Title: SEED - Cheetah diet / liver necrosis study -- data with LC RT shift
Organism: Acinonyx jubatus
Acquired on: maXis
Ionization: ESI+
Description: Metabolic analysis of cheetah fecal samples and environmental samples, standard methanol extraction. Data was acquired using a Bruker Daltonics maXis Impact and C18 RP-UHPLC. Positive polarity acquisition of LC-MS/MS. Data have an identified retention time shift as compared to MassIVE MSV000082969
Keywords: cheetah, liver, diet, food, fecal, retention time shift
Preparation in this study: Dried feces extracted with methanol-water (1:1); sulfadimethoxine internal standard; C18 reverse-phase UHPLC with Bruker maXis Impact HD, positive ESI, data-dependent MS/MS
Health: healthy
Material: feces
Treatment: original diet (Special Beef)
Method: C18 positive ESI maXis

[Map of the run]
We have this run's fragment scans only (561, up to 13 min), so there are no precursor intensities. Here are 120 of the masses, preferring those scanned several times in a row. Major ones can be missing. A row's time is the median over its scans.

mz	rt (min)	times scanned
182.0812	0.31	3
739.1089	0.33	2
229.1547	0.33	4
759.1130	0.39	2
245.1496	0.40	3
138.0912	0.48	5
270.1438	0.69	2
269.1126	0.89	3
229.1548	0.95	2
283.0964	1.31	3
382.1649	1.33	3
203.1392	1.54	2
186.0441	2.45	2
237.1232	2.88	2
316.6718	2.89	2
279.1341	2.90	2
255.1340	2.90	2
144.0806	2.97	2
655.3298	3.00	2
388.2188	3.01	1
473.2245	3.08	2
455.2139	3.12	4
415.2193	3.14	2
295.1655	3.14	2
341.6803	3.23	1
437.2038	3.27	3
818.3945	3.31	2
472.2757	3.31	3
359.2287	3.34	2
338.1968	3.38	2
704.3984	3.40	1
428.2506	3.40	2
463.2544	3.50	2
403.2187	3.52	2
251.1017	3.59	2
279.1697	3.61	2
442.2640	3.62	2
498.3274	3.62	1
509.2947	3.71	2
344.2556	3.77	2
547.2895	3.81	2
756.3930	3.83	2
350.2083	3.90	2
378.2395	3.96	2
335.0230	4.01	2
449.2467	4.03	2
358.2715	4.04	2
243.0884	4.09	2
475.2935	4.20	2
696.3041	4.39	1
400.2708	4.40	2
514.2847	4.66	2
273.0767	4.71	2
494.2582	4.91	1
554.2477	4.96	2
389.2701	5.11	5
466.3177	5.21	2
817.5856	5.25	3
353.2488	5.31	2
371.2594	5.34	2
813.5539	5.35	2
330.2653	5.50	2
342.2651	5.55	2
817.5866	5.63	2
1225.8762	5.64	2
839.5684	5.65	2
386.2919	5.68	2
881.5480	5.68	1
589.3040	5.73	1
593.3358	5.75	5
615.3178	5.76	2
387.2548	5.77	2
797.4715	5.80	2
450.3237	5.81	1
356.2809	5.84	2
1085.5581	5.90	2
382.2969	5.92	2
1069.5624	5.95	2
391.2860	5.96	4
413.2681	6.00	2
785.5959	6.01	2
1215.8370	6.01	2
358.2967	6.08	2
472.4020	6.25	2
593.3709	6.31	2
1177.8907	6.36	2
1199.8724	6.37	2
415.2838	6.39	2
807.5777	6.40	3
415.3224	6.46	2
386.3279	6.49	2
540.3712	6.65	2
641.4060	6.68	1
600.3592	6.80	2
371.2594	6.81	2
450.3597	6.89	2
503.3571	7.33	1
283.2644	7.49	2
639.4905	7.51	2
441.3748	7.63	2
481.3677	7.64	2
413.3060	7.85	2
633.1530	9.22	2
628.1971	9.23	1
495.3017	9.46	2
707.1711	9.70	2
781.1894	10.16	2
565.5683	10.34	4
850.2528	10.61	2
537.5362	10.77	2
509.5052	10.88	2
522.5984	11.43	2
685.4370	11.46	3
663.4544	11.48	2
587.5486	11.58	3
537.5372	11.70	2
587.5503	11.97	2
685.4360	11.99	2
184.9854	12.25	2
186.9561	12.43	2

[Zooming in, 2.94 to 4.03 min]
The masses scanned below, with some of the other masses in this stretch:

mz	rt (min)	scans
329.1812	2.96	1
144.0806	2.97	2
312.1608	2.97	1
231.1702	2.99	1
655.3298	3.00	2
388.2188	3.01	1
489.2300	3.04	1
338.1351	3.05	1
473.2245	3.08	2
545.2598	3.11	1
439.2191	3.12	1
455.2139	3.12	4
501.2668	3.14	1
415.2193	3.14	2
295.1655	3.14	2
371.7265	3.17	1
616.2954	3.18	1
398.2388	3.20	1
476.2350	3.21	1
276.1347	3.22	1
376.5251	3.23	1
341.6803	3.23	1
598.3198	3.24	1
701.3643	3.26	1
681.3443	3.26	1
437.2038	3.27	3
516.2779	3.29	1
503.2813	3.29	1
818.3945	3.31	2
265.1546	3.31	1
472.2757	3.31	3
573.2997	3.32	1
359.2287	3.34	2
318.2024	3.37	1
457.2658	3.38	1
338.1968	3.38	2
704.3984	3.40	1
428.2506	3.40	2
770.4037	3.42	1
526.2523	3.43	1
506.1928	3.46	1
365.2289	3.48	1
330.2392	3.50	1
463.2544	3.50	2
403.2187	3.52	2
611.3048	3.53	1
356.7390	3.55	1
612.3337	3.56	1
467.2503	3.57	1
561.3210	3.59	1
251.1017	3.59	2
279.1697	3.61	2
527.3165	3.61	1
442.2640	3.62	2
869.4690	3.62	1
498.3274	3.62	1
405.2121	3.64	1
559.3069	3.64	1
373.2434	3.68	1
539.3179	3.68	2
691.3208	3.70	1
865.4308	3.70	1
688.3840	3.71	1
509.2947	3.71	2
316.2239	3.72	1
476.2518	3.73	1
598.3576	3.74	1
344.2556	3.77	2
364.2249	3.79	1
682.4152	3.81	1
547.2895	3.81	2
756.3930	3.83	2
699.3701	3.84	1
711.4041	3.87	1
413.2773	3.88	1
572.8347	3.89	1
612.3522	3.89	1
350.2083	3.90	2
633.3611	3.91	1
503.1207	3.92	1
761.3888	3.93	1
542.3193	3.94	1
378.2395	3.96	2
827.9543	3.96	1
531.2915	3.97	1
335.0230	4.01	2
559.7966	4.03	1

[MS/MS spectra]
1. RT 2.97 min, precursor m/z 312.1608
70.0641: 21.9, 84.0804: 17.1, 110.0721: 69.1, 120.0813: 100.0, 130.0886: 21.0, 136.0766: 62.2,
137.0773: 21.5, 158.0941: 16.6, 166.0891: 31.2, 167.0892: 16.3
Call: Fragments: 136.0766 C8H10NO+, 120.0813 C8H10N+, 84.0804 C5H10N+. Likely formula C19H21NO3 ([M+H]+, ion C19H22NO3+).

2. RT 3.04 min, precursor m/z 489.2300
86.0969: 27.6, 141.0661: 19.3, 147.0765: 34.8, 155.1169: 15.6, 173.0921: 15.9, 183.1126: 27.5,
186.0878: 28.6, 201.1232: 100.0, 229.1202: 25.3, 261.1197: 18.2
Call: Fragments with one fitting formula: 173.0921 C7H13N2O3+, 147.0765 C5H11N2O3+, 141.0661 C6H9N2O2+, 86.0969 C5H12N+. Possible markers: 86.0969 (leucine or isoleucine immonium).

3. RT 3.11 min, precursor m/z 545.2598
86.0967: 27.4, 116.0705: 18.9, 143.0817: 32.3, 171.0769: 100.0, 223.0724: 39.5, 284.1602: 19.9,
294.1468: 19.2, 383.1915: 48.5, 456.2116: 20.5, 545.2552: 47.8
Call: Likely formula C22H36N6O10 ([M+H]+, ion C22H37N6O10+). Likely class: Polypeptides. A better scan would help confirm this.

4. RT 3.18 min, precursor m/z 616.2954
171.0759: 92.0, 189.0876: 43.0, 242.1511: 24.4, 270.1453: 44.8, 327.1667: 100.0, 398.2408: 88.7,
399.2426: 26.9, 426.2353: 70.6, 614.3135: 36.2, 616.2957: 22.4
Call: No annotation.

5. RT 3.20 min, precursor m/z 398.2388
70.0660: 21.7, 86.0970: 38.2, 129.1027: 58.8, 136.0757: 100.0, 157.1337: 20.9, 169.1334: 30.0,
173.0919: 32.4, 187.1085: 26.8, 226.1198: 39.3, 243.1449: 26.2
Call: Fragments with one fitting formula: 129.1027 C6H13N2O+, 86.0970 C5H12N+, 70.0660 C4H8N+. Possible markers: 86.0970 (leucine or isoleucine immonium), 70.0660 (proline immonium).

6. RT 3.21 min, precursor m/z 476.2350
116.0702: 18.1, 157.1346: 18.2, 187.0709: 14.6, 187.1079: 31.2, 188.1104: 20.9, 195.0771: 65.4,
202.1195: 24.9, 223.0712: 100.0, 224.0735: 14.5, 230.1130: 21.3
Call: Likely formula C19H33N5O9 ([M+H]+, ion C19H34N5O9+). A better scan would help confirm this.

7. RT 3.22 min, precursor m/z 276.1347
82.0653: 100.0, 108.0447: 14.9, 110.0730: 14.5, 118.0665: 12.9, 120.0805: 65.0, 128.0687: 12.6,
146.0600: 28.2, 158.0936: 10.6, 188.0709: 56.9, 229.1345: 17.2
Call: Fragment formulas: 120.0805 C8H10N+, 82.0653 C5H8N+. Likely formula C14H17N3O3 ([M+H]+, ion C14H18N3O3+). Likely class: Carboxylic acids and derivatives.
Candidates for C14H17N3O3 [M+H]+, with the chance of each:
Alanyl-tryptophan, CC(N)C(=O)NC(Cc1c[nH]c2ccccc12)C(=O)O (0.44)
other (0.56)

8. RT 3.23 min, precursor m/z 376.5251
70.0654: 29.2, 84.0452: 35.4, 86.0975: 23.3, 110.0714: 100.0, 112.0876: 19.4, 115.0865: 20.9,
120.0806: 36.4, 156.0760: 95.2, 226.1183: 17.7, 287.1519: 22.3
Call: Fragments with one fitting formula: 120.0806 C8H10N+, 115.0865 C5H11N2O+, 110.0714 C5H8N3+, 84.0452 C4H6NO+, 70.0654 C4H8N+. Possible markers: 120.0806 (phenylalanine immonium), 110.0714 (histidine immonium), 84.0452 (glutamate or glutamine fragment).

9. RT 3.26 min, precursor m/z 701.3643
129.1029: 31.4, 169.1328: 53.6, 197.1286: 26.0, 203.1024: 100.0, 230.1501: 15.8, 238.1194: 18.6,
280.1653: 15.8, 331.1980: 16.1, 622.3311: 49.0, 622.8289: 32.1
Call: Fragments with one fitting formula: 129.1029 C6H13N2O+. Tentative formulas, best first: C39H47F2N6O4+ 0.30; C36H48F3N6O5+ 0.11.

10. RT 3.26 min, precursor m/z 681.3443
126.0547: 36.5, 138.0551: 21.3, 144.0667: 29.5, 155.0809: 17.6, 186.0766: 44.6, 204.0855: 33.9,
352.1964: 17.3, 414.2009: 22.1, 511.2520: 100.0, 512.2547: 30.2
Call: Fragments with one fitting formula: 144.0667 C6H10NO3+.

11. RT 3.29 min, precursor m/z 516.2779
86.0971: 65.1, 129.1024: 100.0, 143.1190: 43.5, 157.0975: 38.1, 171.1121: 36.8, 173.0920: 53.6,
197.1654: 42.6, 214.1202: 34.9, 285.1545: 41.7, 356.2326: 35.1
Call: Fragments with one fitting formula: 173.0920 C7H13N2O3+, 143.1190 C7H15N2O+, 86.0971 C5H12N+. Possible markers: 86.0971 (leucine or isoleucine immonium).

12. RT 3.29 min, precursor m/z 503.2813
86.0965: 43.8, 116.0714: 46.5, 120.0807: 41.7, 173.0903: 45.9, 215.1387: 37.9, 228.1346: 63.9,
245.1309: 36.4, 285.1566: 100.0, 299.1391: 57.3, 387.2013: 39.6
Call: Fragments with one fitting formula: 120.0807 C8H10N+, 116.0714 C5H10NO2+, 86.0965 C5H12N+. Possible markers: 120.0807 (phenylalanine immonium), 86.0965 (leucine or isoleucine immonium).

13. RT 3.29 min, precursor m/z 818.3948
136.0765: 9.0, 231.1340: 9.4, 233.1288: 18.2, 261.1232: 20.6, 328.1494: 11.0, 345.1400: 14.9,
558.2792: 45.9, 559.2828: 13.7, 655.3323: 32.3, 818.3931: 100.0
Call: Peaks explained: 558.2792 C24H40N5O10+, 233.1288 C13H17N2O2+. Ion formula probably C38H56N7O13+.

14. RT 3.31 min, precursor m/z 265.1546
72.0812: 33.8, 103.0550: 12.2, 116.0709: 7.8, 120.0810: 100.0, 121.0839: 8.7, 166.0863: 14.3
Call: Likely formula C14H20N2O3 ([M+H]+, ion C14H21N2O3+). Likely class: Carboxylic acids and derivatives.
Candidates for C14H20N2O3 [M+H]+, with the chance of each:
Valylphenylalanine, CC(C)C(N)C(=O)NC(Cc1ccccc1)C(=O)O (0.10)
other (0.90)

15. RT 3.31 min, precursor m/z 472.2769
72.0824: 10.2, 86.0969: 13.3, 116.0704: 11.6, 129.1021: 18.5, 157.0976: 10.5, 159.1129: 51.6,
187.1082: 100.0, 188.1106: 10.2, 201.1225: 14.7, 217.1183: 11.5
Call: Assigned ions: 187.1082 C8H15N2O3+, 159.1129 C7H15N2O2+, 129.1021 C6H13N2O+, 86.0969 C5H12N+. Ion formula probably C21H38N5O7+.

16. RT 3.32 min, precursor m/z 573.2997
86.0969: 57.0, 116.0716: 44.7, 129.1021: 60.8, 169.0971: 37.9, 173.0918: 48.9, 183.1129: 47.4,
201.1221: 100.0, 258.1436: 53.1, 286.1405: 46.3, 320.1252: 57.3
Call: Fragments with one fitting formula: 116.0716 C5H10NO2+, 86.0969 C5H12N+. Possible markers: 86.0969 (leucine or isoleucine immonium).

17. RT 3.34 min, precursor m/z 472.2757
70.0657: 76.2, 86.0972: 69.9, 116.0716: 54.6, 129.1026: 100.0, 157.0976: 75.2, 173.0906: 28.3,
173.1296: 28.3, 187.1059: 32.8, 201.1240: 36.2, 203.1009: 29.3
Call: Fragments with one fitting formula: 157.0976 C7H13N2O2+, 129.1026 C6H13N2O+, 116.0716 C5H10NO2+, 86.0972 C5H12N+, 70.0657 C4H8N+. Possible markers: 86.0972 (leucine or isoleucine immonium), 70.0657 (proline immonium).

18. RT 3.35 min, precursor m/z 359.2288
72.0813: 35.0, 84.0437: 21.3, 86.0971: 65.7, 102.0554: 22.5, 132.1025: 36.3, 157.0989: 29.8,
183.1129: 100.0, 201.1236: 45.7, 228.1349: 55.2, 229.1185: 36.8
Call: Fragments: 228.1349 C10H18N3O3+, 183.1129 C9H15N2O2+, 86.0971 C5H12N+. Likely formula C16H30N4O5 ([M+H]+, ion C16H31N4O5+).

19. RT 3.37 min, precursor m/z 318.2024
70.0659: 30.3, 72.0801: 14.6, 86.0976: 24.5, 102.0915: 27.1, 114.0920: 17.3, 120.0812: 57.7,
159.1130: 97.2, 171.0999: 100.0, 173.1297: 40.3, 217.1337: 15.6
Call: Likely formula C14H27N3O5 ([M+H]+, ion C14H28N3O5+).
Candidates for C14H27N3O5 [M+H]+, with the chance of each:
Ser-Val-Leu, CC(C)CC(NC(=O)C(NC(=O)C(N)CO)C(C)C)C(=O)O (0.08)
Ser-Val-Ile, CCC(C)C(NC(=O)C(NC(=O)C(N)CO)C(C)C)C(=O)O (0.06)
Ser-Leu-Val, CC(C)CC(NC(=O)C(N)CO)C(=O)NC(C(=O)O)C(C)C (0.04)
other (0.82)

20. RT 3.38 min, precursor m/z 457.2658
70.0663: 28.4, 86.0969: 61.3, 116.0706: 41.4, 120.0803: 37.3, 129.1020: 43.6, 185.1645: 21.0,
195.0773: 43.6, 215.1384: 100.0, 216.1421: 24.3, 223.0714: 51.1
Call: Likely formula C21H36N4O7 ([M+H]+, ion C21H37N4O7+). A better scan would help confirm this.

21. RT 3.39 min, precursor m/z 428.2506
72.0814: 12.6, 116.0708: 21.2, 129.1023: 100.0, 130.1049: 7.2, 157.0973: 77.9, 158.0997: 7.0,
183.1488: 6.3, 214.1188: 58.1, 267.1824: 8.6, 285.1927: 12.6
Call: Peaks explained: 157.0973 C7H13N2O2+, 129.1023 C6H13N2O+. [M+H]+ of C19H33N5O6; a weak lead is CC(C)C(NC(=O)CN)C(=O)NCC(=O)NC(C(=O)N1CCCC1C(=O)O)C(C)C or something close to it. Likely class: Polypeptides.

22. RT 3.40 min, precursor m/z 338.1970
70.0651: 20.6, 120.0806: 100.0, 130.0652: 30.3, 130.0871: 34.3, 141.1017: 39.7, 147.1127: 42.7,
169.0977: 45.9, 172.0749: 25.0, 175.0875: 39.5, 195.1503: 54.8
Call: Fragments with one fitting formula: 147.1127 C6H15N2O2+, 130.0871 C6H12NO2+, 130.0652 C9H8N+, 120.0806 C8H10N+, 70.0651 C4H8N+. Possible markers: 130.0652 (indole methylene), 120.0806 (phenylalanine immonium), 70.0651 (proline immonium).

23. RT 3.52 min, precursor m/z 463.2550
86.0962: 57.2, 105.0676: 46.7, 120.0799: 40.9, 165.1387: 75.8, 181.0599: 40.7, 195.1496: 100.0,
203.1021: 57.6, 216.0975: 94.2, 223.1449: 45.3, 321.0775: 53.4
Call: Likely formula C23H34N4O6 ([M+H]+, ion C23H35N4O6+). Likely class: Polypeptides. A better scan would help confirm this.

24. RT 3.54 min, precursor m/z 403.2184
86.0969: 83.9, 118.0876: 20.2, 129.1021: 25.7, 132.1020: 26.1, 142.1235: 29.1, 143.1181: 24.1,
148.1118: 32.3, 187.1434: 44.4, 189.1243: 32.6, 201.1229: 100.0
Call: Likely formula C17H30N4O7 ([M+H]+, ion C17H31N4O7+). Likely class: Polypeptides. A better scan would help confirm this.

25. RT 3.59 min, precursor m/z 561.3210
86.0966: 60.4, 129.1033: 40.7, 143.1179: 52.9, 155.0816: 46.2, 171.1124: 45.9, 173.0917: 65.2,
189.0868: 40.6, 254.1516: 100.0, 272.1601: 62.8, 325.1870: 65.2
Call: Fragments with one fitting formula: 129.1033 C6H13N2O+, 86.0966 C5H12N+. Possible markers: 86.0966 (leucine or isoleucine immonium).

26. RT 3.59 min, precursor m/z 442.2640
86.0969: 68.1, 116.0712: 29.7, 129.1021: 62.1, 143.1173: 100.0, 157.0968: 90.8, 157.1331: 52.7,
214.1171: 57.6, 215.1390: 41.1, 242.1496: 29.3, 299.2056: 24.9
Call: Fragments with one fitting formula: 116.0712 C5H10NO2+, 86.0969 C5H12N+. Possible markers: 86.0969 (leucine or isoleucine immonium).

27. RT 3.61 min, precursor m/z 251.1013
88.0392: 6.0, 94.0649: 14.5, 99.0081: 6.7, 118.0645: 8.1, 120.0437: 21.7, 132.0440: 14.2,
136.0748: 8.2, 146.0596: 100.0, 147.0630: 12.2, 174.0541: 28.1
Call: Fragments with one fitting formula: 99.0081 C4H3O3+, 94.0649 C6H8N+, 88.0392 C3H6NO2+.

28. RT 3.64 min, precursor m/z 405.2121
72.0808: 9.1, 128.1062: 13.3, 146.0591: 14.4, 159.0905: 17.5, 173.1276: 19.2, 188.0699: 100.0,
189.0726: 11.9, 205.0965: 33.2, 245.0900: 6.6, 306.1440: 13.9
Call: Likely CC(C)C(N)C(=O)NC(C(=O)NC(Cc1c[nH]c2ccccc12)C(=O)O)C(C)O or a close isomer (C20H28N4O5, [M+H]+). Likely class: Polypeptides.

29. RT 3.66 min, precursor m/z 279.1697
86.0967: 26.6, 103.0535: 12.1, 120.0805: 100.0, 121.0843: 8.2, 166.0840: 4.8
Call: Assigned ions: 120.0805 C8H10N+, 86.0967 C5H12N+. [M+H]+ of C15H22N2O3; a weak lead is H-Phe-Leu-OH, CC(C)CC(NC(=O)C(N)Cc1ccccc1)C(=O)O or something close to it. Likely class: Carboxylic acids and derivatives.

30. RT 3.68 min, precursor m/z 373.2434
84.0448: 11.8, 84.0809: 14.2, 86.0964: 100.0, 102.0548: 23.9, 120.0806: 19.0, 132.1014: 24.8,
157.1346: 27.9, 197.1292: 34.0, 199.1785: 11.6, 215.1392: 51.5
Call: Fragments with one fitting formula: 157.1346 C8H17N2O+, 102.0548 C4H8NO2+, 86.0964 C5H12N+, 84.0809 C5H10N+, 84.0448 C4H6NO+. Possible markers: 86.0964 (leucine or isoleucine immonium).

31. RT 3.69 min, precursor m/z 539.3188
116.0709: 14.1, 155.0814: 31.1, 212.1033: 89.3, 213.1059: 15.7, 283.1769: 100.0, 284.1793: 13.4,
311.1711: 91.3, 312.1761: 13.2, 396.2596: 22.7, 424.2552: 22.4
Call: Peaks explained: 212.1033 C9H14N3O3+, 155.0814 C7H11N2O2+, 116.0709 C5H10NO2+. Ion formula probably C25H43N6O7+.

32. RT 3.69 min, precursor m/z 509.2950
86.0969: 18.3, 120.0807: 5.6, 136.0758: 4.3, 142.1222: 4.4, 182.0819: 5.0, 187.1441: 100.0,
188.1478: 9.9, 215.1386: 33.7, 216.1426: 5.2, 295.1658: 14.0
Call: Fragments with one fitting formula: 120.0807 C8H10N+, 86.0969 C5H12N+. Possible markers: 86.0969 (leucine or isoleucine immonium).

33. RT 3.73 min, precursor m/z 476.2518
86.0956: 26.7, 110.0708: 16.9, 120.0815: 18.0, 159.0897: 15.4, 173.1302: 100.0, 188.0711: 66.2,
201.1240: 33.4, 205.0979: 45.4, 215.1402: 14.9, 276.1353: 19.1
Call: Assigned ions: 205.0979 C11H13N2O2+, 188.0711 C11H10NO2+. Likely formula C23H33N5O6 ([M+H]+, ion C23H34N5O6+). Likely class: Polypeptides.
Candidates for C23H33N5O6 [M+H]+, with the chance of each:
CC(C)CC(NC(=O)C(N)CO)C(=O)NC(C)C(=O)NC(Cc1c[nH]c2ccccc12)C(=O)O (in silico) (0.08)
CCC(C)C(NC(=O)C(N)CO)C(=O)NC(C)C(=O)NC(Cc1c[nH]c2ccccc12)C(=O)O (in silico) (0.03)
other (0.89)

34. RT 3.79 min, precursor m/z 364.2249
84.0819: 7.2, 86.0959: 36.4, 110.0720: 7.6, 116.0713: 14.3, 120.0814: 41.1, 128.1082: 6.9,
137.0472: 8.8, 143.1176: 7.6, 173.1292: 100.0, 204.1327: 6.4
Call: Likely formula C19H29N3O4 ([M+H]+, ion C19H30N3O4+). A better scan would help confirm this.
Candidates for C19H29N3O4 [M+H]+, with the chance of each:
Phe-Val-Val, CC(C)C(NC(=O)C(NC(=O)C(N)Cc1ccccc1)C(C)C)C(=O)O (0.11)
Val-Phe-Val, CC(C)C(N)C(=O)NC(Cc1ccccc1)C(=O)NC(C(=O)O)C(C)C (0.04)
other (0.85)

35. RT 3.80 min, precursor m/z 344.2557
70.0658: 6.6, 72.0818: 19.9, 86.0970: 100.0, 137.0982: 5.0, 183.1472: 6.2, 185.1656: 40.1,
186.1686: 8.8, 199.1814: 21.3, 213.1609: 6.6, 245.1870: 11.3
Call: Fragments: 199.1814 C11H23N2O+, 185.1656 C10H21N2O+, 86.0970 C5H12N+, 72.0818 C4H10N+. Likely formula C17H33N3O4 ([M+H]+, ion C17H34N3O4+).
Candidates for C17H33N3O4 [M+H]+, with the chance of each:
Val-Ile-Ile, CCC(C)C(NC(=O)C(NC(=O)C(N)C(C)C)C(C)CC)C(=O)O (0.06)
Val-Ile-Leu, CCC(C)C(NC(=O)C(N)C(C)C)C(=O)NC(CC(C)C)C(=O)O (0.04)
Val-Leu-Ile, CCC(C)C(NC(=O)C(CC(C)C)NC(=O)C(N)C(C)C)C(=O)O (0.03)
other (0.87)

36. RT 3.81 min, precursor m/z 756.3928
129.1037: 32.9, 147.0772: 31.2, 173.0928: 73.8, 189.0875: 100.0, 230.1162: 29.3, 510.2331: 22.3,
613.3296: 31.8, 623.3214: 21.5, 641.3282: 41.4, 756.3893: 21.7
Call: Fragments with one fitting formula: 173.0928 C7H13N2O3+, 147.0772 C5H11N2O3+.

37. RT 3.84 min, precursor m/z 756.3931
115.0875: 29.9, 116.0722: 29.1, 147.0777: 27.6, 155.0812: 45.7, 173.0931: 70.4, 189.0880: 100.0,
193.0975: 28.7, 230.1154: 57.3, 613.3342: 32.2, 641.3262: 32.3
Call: Fragments with one fitting formula: 173.0931 C7H13N2O3+, 115.0875 C5H11N2O+.

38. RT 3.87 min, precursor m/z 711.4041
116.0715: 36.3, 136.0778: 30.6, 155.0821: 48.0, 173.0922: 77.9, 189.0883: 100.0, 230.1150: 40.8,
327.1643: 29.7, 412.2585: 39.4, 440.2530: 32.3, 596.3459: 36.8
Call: Fragments with one fitting formula: 173.0922 C7H13N2O3+, 155.0821 C7H11N2O2+, 116.0715 C5H10NO2+.

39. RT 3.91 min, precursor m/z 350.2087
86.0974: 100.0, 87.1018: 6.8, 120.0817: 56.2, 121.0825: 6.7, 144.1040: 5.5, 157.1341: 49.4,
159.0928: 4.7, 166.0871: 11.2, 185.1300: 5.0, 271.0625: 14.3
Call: Assigned product ions: 185.1300 C9H17N2O2+, 166.0871 C9H12NO2+, 159.0928 C10H11N2+, 157.1341 C8H17N2O+, 120.0817 C8H10N+, 86.0974 C5H12N+. [M+H]+ of C18H27N3O4; a weak lead is Ile-Ala-Phe, CCC(C)C(N)C(=O)NC(C)C(=O)NC(Cc1ccccc1)C(=O)O or something close to it. Likely class: Polypeptides.

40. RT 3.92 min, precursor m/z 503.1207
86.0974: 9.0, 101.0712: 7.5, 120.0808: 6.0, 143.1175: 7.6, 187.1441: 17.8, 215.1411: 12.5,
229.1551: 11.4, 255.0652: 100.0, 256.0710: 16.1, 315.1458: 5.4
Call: Likely Malonyldaidzin, O=C(O)CC(=O)OCC1OC(Oc2ccc3c(=O)c(-c4ccc(O)cc4)coc3c2)C(O)C(O)C1O or a close isomer (C24H22O12, [M+H]+). Likely class: Isoflavonoids. A better scan would help confirm this.
Candidates for C24H22O12 [M+H]+, with the chance of each:
Malonyldaidzin, O=C(O)CC(=O)OCC1OC(Oc2ccc3c(=O)c(-c4ccc(O)cc4)coc3c2)C(O)C(O)C1O (0.26)
other (0.74)

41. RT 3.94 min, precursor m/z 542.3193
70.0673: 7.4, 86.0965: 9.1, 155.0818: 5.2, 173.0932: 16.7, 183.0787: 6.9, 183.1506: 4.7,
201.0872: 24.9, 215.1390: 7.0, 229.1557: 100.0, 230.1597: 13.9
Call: Fragments: 229.1557 C11H21N2O3+, 201.0872 C8H13N2O4+, 173.0932 C7H13N2O3+. Ion formula probably C25H44N5O8+.

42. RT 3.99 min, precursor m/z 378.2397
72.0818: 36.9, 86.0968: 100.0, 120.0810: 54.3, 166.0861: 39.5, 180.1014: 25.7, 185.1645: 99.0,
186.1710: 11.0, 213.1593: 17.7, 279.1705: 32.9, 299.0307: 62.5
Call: Likely formula C20H31N3O4 ([M+H]+, ion C20H32N3O4+). A better scan would help confirm this.
Candidates for C20H31N3O4 [M+H]+, with the chance of each:
Phe-Val-Ile, CCC(C)C(NC(=O)C(NC(=O)C(N)Cc1ccccc1)C(C)C)C(=O)O (0.05)
Phe-Leu-Val, CC(C)CC(NC(=O)C(N)Cc1ccccc1)C(=O)NC(C(=O)O)C(C)C (0.04)
Phe-Ile-Val, CCC(C)C(NC(=O)C(N)Cc1ccccc1)C(=O)NC(C(=O)O)C(C)C (0.04)
other (0.87)

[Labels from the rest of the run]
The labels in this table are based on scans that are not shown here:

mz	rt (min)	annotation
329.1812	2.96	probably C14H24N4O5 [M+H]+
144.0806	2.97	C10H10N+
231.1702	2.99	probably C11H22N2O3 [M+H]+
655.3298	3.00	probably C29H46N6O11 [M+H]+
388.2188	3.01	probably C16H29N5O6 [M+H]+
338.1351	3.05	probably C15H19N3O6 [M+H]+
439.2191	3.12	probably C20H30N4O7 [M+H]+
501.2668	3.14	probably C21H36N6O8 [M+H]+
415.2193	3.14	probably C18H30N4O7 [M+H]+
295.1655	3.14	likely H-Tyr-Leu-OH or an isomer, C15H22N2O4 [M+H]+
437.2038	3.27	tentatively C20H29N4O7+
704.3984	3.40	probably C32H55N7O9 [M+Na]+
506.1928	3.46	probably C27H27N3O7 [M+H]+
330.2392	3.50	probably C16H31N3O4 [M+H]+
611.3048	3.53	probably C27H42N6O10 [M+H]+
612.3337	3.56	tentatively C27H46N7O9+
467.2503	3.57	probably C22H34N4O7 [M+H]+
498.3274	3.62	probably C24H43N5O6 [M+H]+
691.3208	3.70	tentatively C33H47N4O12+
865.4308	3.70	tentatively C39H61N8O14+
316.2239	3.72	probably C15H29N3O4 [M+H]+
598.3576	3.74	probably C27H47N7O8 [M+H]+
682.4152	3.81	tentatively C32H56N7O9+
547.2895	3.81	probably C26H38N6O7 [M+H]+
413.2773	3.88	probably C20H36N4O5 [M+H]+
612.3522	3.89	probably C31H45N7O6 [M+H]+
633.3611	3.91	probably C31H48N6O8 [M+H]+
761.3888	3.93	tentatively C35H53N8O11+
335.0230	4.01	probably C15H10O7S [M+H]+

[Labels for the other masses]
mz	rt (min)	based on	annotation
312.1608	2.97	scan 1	probably C19H21NO3 [M+H]+
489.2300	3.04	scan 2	not assigned
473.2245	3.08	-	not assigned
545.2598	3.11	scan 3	probably C22H36N6O10 [M+H]+
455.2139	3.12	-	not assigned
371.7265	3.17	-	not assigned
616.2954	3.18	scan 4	not assigned
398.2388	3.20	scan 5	not assigned
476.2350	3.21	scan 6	probably C19H33N5O9 [M+H]+
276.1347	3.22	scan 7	probably C14H17N3O3 [M+H]+
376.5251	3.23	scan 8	not assigned
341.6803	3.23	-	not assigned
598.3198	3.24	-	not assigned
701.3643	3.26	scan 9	not assigned
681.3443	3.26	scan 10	not assigned
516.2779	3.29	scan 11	not assigned
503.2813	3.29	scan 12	not assigned
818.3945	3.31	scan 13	tentatively C38H56N7O13+
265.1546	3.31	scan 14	probably C14H20N2O3 [M+H]+
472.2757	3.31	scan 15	tentatively C21H38N5O7+
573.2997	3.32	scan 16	not assigned
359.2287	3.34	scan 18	probably C16H30N4O5 [M+H]+
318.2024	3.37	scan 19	probably C14H27N3O5 [M+H]+
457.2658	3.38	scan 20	probably C21H36N4O7 [M+H]+
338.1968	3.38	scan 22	not assigned
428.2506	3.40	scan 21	tentatively CC(C)C(NC(=O)CN)C(=O)NCC(=O)NC(C(=O)N1CCCC1C(=O)O)C(C)C or an isomer, C19H33N5O6 [M+H]+
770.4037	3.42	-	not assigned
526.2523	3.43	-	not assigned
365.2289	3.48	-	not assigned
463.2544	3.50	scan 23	probably C23H34N4O6 [M+H]+
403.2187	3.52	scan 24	probably C17H30N4O7 [M+H]+
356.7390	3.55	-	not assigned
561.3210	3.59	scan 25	not assigned
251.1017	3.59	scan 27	not assigned
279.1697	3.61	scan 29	tentatively H-Phe-Leu-OH or an isomer, C15H22N2O3 [M+H]+
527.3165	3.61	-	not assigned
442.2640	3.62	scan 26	not assigned
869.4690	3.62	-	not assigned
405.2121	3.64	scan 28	likely CC(C)C(N)C(=O)NC(C(=O)NC(Cc1c[nH]c2ccccc12)C(=O)O)C(C)O or an isomer, C20H28N4O5 [M+H]+
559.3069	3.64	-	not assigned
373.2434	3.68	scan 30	not assigned
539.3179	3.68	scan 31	tentatively C25H43N6O7+
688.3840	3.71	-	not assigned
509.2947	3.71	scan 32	not assigned
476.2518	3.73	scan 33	probably C23H33N5O6 [M+H]+
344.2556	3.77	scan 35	probably C17H33N3O4 [M+H]+
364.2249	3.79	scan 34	probably C19H29N3O4 [M+H]+
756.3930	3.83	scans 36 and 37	not assigned
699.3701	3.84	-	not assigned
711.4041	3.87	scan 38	not assigned
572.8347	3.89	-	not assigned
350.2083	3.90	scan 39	tentatively Ile-Ala-Phe or an isomer, C18H27N3O4 [M+H]+
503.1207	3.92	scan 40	likely Malonyldaidzin or an isomer, C24H22O12 [M+H]+
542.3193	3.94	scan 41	tentatively C25H44N5O8+
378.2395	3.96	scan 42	probably C20H31N3O4 [M+H]+
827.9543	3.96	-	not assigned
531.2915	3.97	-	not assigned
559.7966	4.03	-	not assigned